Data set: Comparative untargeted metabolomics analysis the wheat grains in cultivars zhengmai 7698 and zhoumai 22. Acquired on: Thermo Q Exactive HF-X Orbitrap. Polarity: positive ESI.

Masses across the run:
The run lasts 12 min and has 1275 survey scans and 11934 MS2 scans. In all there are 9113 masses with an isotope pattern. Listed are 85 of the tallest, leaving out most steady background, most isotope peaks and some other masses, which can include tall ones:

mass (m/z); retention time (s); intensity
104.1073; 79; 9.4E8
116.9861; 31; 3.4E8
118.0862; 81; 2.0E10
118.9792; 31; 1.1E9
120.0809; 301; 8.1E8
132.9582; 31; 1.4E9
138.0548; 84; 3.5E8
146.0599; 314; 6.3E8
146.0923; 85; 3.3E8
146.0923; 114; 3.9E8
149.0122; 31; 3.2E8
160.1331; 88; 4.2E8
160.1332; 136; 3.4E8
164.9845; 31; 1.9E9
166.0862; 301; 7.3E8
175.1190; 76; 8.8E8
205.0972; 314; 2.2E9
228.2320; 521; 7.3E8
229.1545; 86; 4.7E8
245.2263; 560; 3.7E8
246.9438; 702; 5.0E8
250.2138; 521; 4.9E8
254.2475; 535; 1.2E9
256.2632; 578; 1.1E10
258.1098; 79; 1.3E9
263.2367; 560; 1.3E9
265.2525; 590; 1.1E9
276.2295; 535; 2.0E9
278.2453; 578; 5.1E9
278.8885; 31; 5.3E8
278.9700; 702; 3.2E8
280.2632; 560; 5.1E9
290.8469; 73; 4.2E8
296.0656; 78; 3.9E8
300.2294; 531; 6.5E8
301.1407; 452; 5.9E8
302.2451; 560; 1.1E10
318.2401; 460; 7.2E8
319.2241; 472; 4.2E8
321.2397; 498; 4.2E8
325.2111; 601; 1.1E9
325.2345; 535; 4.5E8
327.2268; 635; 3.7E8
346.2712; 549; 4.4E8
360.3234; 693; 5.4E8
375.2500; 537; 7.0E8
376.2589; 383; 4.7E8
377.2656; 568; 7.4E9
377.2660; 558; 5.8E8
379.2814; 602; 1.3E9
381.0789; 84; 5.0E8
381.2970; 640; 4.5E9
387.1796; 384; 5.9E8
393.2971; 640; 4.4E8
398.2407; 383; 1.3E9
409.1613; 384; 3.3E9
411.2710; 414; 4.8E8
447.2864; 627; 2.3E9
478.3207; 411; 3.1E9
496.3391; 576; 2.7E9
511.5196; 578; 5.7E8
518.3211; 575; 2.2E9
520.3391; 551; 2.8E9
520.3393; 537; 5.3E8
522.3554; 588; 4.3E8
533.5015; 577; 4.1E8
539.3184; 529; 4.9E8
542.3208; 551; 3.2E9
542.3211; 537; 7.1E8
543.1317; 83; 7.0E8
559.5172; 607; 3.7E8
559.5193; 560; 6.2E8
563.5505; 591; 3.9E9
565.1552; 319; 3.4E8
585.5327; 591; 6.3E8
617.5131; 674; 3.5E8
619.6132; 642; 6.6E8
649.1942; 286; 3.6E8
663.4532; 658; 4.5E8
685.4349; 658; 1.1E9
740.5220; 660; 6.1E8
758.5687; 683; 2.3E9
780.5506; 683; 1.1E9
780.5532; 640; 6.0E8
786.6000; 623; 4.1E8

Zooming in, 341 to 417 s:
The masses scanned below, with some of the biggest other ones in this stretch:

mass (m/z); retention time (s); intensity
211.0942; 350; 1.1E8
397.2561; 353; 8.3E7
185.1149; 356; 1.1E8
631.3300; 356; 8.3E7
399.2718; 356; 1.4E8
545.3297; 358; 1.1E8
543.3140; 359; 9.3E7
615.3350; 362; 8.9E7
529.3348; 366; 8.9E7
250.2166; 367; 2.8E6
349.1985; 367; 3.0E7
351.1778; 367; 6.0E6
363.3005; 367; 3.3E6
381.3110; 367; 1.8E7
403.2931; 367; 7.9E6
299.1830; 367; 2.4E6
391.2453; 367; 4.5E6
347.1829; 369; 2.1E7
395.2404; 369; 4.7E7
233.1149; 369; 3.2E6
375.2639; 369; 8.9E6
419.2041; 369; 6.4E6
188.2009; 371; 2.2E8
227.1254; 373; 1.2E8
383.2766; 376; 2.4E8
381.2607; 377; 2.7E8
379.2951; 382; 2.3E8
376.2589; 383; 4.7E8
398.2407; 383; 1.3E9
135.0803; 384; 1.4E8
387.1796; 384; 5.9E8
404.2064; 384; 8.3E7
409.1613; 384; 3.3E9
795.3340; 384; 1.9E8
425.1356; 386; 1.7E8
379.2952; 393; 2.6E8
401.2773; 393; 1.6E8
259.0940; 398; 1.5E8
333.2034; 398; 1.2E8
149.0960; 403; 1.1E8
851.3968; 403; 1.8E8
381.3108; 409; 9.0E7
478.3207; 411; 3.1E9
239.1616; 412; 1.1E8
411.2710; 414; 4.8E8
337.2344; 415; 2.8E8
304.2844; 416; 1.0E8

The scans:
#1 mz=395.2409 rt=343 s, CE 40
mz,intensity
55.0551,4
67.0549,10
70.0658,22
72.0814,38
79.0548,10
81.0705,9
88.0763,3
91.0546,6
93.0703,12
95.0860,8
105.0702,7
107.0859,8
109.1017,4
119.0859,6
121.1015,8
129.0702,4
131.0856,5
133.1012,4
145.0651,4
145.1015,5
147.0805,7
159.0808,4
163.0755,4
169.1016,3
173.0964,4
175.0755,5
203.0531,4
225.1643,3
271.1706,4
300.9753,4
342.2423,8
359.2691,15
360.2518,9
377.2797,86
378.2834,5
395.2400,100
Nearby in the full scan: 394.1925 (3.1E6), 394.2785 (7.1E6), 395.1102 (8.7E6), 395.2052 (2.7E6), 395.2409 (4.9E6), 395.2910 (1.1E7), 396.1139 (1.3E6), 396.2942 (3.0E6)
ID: By mass alone: 145.1015 C11H13+, 131.0856 C10H11+, 121.1015 C9H13+, 119.0859 C9H11+, 109.1017 C8H13+, 107.0859 C8H11+, 105.0702 C8H9+, 95.0860 C7H11+, 93.0703 C7H9+, 91.0546 C7H7+, 81.0705 C6H9+, 79.0548 C6H7+, 72.0814 C4H10N+, 70.0658 C4H8N+, 67.0549 C5H7+. The spectrum may be mixed.

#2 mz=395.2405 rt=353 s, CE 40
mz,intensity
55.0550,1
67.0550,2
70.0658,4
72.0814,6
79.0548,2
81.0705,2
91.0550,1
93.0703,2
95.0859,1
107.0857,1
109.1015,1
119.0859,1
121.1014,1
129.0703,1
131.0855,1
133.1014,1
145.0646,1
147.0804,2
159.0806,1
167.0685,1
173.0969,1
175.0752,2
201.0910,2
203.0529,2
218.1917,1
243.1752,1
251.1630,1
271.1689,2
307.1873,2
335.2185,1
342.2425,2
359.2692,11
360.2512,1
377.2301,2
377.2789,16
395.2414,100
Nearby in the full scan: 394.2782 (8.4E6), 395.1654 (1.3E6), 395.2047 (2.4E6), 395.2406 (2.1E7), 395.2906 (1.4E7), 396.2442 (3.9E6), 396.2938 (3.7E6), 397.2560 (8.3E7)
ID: Losses from the precursor: H2O to 377.2301. By mass alone: 133.1014 C10H13+, 131.0855 C10H11+, 129.0703 C10H9+, 121.1014 C9H13+, 119.0859 C9H11+, 109.1015 C8H13+, 107.0857 C8H11+, 95.0859 C7H11+, 93.0703 C7H9+, 91.0550 C7H7+, 81.0705 C6H9+, 79.0548 C6H7+, 72.0814 C4H10N+, 70.0658 C4H8N+, 67.0550 C5H7+, 55.0550 C4H7+.

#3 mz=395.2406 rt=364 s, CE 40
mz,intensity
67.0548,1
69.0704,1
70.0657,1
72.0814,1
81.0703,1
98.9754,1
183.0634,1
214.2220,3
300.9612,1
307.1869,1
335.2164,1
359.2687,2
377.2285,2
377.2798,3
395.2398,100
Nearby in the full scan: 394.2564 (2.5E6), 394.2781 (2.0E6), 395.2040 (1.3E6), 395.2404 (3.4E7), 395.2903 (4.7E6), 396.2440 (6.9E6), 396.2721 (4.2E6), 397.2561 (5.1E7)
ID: By mass alone: 81.0703 C6H9+, 72.0814 C4H10N+, 70.0657 C4H8N+, 69.0704 C5H9+, 67.0548 C5H7+.

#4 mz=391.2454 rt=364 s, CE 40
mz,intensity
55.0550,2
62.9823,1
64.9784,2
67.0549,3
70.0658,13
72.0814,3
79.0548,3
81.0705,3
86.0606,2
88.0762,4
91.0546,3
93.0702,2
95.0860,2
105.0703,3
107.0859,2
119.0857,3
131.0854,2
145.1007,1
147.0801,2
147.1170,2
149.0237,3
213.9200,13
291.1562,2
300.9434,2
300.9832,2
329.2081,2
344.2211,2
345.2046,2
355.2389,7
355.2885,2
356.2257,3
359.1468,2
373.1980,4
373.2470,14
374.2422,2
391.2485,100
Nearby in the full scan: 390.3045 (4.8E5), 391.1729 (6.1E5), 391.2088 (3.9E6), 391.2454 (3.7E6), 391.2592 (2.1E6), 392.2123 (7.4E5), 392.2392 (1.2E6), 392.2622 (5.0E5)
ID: By mass alone: 147.1170 C11H15+, 131.0854 C10H11+, 119.0857 C9H11+, 107.0859 C8H11+, 105.0703 C8H9+, 95.0860 C7H11+, 93.0702 C7H9+, 91.0546 C7H7+, 88.0762 C4H10NO+, 86.0606 C4H8NO+, 81.0705 C6H9+, 79.0548 C6H7+, 72.0814 C4H10N+, 70.0658 C4H8N+, 67.0549 C5H7+, 55.0550 C4H7+. The spectrum may be mixed.

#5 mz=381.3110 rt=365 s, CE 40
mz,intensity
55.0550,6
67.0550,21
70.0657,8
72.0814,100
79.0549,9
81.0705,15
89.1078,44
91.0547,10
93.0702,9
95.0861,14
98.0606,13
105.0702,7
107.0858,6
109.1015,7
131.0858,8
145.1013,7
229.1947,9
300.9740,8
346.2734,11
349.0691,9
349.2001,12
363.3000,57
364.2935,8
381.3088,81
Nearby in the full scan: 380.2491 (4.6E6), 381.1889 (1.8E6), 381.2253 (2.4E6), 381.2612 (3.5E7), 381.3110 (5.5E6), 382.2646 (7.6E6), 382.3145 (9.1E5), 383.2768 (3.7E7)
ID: C22H41N2O3+; most likely C22H40N2O3 as [M+H]+. No structure assigned. The spectrum may be mixed.
Peak assignments: m/z 55.0550 C4H7+; m/z 67.0550 C5H7+; m/z 70.0657 C4H8N+; m/z 72.0814 C4H10N+; m/z 79.0549 C6H7+; m/z 81.0705 C6H9+; m/z 89.1078 C4H13N2+; m/z 91.0547 C7H7+; m/z 93.0702 C7H9+; m/z 95.0861 C7H11+; m/z 98.0606 C5H8NO+; m/z 105.0702 C8H9+; m/z 107.0858 C8H11+; m/z 109.1015 C8H13+; m/z 131.0858 C10H11+; m/z 145.1013 C11H13+; m/z 381.3088 C22H41N2O3+ precursor
Candidates for C22H40N2O3 [M+H]+, with the chance of each: CCCCCC(O)C=CC1CCC(=O)C1CCCCC(=O)NCCCCN (in silico): 0.11; something else: 0.89

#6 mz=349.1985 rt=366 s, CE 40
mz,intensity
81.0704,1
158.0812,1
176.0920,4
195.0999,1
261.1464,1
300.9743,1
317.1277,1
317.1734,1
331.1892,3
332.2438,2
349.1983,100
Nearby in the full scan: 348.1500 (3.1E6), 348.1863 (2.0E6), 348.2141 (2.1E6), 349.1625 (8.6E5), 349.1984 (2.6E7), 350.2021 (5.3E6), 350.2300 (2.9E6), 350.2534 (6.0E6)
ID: Best ion formula, uncertain: C18H30NaO5+. This scan alone may not settle the call.

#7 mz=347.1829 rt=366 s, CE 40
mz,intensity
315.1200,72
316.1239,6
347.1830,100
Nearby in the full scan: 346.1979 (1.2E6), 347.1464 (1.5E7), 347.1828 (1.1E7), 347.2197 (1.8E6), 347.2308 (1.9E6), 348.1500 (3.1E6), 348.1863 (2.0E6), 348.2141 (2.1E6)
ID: Best ion formula, uncertain: C18H28NaO5+. Another ion of the same compound would help confirm this. The spectrum may be mixed.

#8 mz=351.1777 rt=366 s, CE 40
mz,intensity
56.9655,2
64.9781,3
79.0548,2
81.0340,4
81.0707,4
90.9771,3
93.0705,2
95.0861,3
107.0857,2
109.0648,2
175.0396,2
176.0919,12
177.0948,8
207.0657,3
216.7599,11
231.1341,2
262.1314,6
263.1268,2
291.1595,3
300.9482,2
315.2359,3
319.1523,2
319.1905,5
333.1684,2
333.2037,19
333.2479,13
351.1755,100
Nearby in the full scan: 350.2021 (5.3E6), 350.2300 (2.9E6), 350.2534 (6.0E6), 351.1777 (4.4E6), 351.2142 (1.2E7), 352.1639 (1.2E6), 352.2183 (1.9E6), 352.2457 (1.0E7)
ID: Best ion formula, uncertain: C17H28NaO6+. Another ion of the same compound would help confirm this. The spectrum may be mixed.

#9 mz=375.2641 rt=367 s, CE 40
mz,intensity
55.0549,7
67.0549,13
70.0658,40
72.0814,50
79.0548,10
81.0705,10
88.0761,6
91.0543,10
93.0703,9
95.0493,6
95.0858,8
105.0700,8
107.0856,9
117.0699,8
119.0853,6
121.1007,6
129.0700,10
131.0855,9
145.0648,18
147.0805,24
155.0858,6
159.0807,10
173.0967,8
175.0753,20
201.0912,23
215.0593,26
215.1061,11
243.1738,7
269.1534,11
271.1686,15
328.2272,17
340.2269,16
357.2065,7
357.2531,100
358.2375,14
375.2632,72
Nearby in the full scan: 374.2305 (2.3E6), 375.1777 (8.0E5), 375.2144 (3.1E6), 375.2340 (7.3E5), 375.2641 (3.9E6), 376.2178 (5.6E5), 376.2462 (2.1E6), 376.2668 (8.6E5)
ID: Composition C22H35N2O3+; not identified further. The spectrum may be mixed.
Peak assignments: m/z 55.0549 C4H7+; m/z 67.0549 C5H7+; m/z 70.0658 C4H8N+; m/z 72.0814 C4H10N+; m/z 79.0548 C6H7+; m/z 81.0705 C6H9+; m/z 88.0761 C4H10NO+; m/z 91.0543 C7H7+; m/z 93.0703 C7H9+; m/z 95.0493 C6H7O+; m/z 95.0858 C7H11+; m/z 105.0700 C8H9+; m/z 107.0856 C8H11+; m/z 117.0699 C9H9+; m/z 119.0853 C9H11+; m/z 121.1007 C9H13+; m/z 129.0700 C10H9+; m/z 131.0855 C10H11+; m/z 145.0648 C10H9O+; m/z 147.0805 C10H11O+; m/z 155.0858 C12H11+; m/z 159.0807 C11H11O+; m/z 173.0967 C12H13O+; m/z 175.0753 C11H11O2+; m/z 201.0912 C13H13O2+; m/z 328.2272 C21H30NO2+; m/z 340.2269 C22H30NO2+; m/z 358.2375 C22H32NO3+; m/z 375.2632 C22H35N2O3+ precursor

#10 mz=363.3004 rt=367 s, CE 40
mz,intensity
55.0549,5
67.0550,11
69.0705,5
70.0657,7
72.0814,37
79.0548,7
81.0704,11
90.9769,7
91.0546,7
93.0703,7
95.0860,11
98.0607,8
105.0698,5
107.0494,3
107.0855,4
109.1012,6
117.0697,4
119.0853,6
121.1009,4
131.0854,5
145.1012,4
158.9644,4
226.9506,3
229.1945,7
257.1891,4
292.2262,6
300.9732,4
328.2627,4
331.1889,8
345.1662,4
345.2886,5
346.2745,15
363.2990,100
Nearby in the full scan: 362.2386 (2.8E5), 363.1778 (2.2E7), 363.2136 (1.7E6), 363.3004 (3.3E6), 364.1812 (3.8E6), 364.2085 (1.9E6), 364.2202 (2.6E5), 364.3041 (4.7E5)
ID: Comes out with scan 5, and the two masses fit one molecule, C22H40N2O3, as [M+H]+ there and [M+H-H2O]+ here. So this ion is probably C22H39N2O2+.
Peak assignments: m/z 55.0549 C4H7+; m/z 67.0550 C5H7+; m/z 69.0705 C5H9+; m/z 70.0657 C4H8N+; m/z 72.0814 C4H10N+; m/z 79.0548 C6H7+; m/z 81.0704 C6H9+; m/z 91.0546 C7H7+; m/z 93.0703 C7H9+; m/z 95.0860 C7H11+; m/z 98.0607 C5H8NO+; m/z 105.0698 C8H9+; m/z 107.0494 C7H7O+; m/z 107.0855 C8H11+; m/z 109.1012 C8H13+; m/z 117.0697 C9H9+; m/z 119.0853 C9H11+; m/z 121.1009 C9H13+; m/z 131.0854 C10H11+; m/z 145.1012 C11H13+; m/z 346.2745 C22H36NO2+; m/z 363.2990 C22H39N2O2+ precursor

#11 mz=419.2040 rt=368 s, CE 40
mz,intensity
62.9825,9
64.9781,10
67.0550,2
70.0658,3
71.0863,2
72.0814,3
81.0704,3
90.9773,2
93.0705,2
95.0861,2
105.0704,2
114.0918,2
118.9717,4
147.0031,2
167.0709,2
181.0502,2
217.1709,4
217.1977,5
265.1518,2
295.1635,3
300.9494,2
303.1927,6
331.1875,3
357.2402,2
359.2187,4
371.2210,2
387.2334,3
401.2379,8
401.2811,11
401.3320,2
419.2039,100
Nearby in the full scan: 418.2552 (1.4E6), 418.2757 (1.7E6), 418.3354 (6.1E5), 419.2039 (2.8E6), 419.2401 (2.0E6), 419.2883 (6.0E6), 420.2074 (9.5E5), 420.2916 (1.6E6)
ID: By mass alone: 114.0918 C6H12NO+, 105.0704 C8H9+, 95.0861 C7H11+, 93.0705 C7H9+, 81.0704 C6H9+, 72.0814 C4H10N+, 71.0863 C5H11+, 70.0658 C4H8N+, 67.0550 C5H7+. The spectrum may be mixed.

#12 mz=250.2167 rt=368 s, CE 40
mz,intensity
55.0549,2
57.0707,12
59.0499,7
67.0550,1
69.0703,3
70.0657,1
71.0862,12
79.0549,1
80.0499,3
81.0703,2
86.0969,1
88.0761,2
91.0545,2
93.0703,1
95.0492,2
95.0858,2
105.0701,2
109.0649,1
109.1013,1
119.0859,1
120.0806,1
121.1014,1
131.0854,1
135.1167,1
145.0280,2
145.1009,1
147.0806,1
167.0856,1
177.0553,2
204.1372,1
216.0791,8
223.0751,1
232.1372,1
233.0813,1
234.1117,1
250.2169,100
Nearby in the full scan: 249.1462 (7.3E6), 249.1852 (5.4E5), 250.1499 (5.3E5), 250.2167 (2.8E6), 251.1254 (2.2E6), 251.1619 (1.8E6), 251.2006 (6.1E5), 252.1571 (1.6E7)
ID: Best ion formula, uncertain: C16H28NO+.
Peak assignments: m/z 55.0549 C4H7+; m/z 57.0707 C4H9+; m/z 59.0499 C3H7O+; m/z 67.0550 C5H7+; m/z 69.0703 C5H9+; m/z 71.0862 C5H11+; m/z 79.0549 C6H7+; m/z 81.0703 C6H9+; m/z 91.0545 C7H7+; m/z 93.0703 C7H9+; m/z 95.0492 C6H7O+; m/z 95.0858 C7H11+; m/z 105.0701 C8H9+; m/z 109.0649 C7H9O+; m/z 109.1013 C8H13+; m/z 119.0859 C9H11+; m/z 121.1014 C9H13+; m/z 131.0854 C10H11+; m/z 135.1167 C10H15+; m/z 250.2169 C16H28NO+ precursor

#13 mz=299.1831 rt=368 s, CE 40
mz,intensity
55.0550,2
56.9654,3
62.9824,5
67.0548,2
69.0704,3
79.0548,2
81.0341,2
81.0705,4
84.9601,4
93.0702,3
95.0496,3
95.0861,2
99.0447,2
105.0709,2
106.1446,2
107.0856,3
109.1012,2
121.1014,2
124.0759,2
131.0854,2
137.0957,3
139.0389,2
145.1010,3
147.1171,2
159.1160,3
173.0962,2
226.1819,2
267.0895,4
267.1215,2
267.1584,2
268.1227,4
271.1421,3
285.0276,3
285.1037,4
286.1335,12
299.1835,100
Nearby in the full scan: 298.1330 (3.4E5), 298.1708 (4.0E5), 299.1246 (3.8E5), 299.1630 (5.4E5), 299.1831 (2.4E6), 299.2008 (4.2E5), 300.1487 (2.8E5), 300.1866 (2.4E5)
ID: Best ion formula, uncertain: C14H28NaO5+. Another ion of the same compound would help confirm this.

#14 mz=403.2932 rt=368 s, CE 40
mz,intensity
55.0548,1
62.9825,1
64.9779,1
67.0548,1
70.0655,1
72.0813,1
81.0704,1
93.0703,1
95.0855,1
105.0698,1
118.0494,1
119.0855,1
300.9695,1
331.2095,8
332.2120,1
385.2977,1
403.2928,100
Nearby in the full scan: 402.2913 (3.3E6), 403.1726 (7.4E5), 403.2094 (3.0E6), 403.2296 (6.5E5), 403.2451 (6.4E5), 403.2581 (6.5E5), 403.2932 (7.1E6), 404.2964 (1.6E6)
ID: Comes out with scan 5, and the two masses fit one molecule, C22H40N2O3, as [M+H]+ there and [M+Na]+ here. So this ion is probably C22H40N2NaO3+.

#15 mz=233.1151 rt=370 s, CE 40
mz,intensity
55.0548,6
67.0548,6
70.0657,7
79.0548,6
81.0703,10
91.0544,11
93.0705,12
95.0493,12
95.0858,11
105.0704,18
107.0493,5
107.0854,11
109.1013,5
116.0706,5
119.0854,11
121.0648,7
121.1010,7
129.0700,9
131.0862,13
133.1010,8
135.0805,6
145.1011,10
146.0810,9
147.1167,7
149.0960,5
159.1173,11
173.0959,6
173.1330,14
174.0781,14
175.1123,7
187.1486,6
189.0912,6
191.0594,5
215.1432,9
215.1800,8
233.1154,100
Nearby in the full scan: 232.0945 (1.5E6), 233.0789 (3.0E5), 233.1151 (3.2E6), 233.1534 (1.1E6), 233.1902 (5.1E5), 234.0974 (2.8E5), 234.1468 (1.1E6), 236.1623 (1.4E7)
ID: By mass alone: 174.0781 C8H8N5+, 147.1167 C11H15+, 135.0805 C9H11O+, 133.1010 C10H13+, 121.1010 C9H13+, 121.0648 C8H9O+, 119.0854 C9H11+, 116.0706 C5H10NO2+, 109.1013 C8H13+, 107.0854 C8H11+, 107.0493 C7H7O+, 105.0704 C8H9+, 95.0858 C7H11+, 95.0493 C6H7O+, 93.0705 C7H9+, 91.0544 C7H7+, 81.0703 C6H9+, 79.0548 C6H7+, 70.0657 C4H8N+, 67.0548 C5H7+, 55.0548 C4H7+.

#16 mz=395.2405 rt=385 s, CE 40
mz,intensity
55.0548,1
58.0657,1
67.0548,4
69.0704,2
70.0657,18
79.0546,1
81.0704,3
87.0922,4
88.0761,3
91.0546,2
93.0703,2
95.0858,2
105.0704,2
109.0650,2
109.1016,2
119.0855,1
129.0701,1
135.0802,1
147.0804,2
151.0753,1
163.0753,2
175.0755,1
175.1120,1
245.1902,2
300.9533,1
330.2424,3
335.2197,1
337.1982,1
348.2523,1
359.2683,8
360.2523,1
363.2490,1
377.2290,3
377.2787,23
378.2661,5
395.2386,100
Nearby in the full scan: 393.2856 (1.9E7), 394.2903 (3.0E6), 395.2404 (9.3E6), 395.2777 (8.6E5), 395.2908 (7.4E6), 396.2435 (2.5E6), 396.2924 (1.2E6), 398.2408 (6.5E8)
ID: By mass alone: 129.0701 C10H9+, 119.0855 C9H11+, 109.1016 C8H13+, 109.0650 C7H9O+, 105.0704 C8H9+, 95.0858 C7H11+, 93.0703 C7H9+, 91.0546 C7H7+, 88.0761 C4H10NO+, 87.0922 C4H11N2+, 81.0704 C6H9+, 79.0546 C6H7+, 70.0657 C4H8N+, 69.0704 C5H9+, 67.0548 C5H7+, 58.0657 C3H8N+, 55.0548 C4H7+.

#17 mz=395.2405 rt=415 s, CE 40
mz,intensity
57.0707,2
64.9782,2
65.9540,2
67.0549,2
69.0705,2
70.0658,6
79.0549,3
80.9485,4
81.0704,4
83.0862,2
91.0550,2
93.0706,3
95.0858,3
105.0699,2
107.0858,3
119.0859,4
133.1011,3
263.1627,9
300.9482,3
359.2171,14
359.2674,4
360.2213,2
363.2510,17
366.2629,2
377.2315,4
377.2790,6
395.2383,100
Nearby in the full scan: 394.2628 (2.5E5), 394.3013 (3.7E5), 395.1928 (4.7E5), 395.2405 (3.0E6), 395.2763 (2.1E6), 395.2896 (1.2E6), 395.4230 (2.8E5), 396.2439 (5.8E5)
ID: By mass alone: 133.1011 C10H13+, 119.0859 C9H11+, 107.0858 C8H11+, 105.0699 C8H9+, 95.0858 C7H11+, 93.0706 C7H9+, 91.0550 C7H7+, 83.0862 C6H11+, 81.0704 C6H9+, 79.0549 C6H7+, 70.0658 C4H8N+, 69.0705 C5H9+, 67.0549 C5H7+, 57.0707 C4H9+. The spectrum may be mixed.

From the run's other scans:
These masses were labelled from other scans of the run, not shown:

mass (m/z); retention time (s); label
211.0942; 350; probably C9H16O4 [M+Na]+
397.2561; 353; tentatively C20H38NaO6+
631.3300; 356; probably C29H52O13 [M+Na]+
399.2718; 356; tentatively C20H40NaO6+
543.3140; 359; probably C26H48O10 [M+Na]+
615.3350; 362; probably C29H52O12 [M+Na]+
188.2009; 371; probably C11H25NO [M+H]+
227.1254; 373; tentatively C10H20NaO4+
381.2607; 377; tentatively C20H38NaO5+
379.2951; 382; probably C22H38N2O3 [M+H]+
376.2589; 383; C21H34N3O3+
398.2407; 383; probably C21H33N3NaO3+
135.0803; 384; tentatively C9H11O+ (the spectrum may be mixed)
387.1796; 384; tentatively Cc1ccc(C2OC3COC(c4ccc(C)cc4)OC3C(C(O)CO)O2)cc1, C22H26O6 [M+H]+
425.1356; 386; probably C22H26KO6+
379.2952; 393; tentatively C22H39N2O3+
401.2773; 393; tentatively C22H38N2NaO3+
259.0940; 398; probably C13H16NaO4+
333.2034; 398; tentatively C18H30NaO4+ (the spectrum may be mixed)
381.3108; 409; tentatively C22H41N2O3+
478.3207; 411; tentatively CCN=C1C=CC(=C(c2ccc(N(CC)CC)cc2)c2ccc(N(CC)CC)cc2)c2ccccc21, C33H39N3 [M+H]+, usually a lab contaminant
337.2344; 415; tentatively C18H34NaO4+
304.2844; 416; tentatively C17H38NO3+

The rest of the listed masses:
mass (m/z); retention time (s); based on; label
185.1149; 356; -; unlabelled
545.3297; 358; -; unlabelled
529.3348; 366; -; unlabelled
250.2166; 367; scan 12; tentatively C16H28NO+
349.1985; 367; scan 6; tentatively C18H30NaO5+
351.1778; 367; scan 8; tentatively C17H28NaO6+ (the spectrum may be mixed)
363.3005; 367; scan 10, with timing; probably [M+H-H2O]+ of the molecule that gives 381.3110 (C22H40N2O3)
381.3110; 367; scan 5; probably C22H40N2O3 [M+H]+ (the spectrum may be mixed)
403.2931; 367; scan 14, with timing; probably [M+Na]+ of the molecule that gives 381.3110 (C22H40N2O3)
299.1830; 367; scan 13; tentatively C14H28NaO5+
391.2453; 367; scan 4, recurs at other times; unlabelled (perhaps background, or a peak's tail)
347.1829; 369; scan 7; tentatively C18H28NaO5+ (the spectrum may be mixed)
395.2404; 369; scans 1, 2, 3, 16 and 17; unlabelled
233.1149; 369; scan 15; unlabelled
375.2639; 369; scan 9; C22H35N2O3+ (the spectrum may be mixed)
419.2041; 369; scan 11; unlabelled
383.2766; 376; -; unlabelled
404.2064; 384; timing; probably [M+NH4]+ of the molecule that gives 387.1796 (C22H26O6)
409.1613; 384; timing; probably [M+Na]+ of the molecule that gives 387.1796 (C22H26O6)
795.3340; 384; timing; probably [2M+Na]+ of the molecule that gives 387.1796 (C22H26O6)
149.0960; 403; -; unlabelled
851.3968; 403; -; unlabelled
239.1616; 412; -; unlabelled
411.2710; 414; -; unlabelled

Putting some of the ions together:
- At 367 s, 3 masses probably come from one molecule, C22H40N2O3: 381.3110 [M+H]+, 403.2931 [M+Na]+ and 363.3005 [M+H-H2O]+.
- At 384 s, 4 masses probably come from one molecule, tentatively Cc1ccc(C2OC3COC(c4ccc(C)cc4)OC3C(C(O)CO)O2)cc1 (C22H26O6): 387.1796 [M+H]+, 409.1613 [M+Na]+, 404.2064 [M+NH4]+ and 795.3340 [2M+Na]+.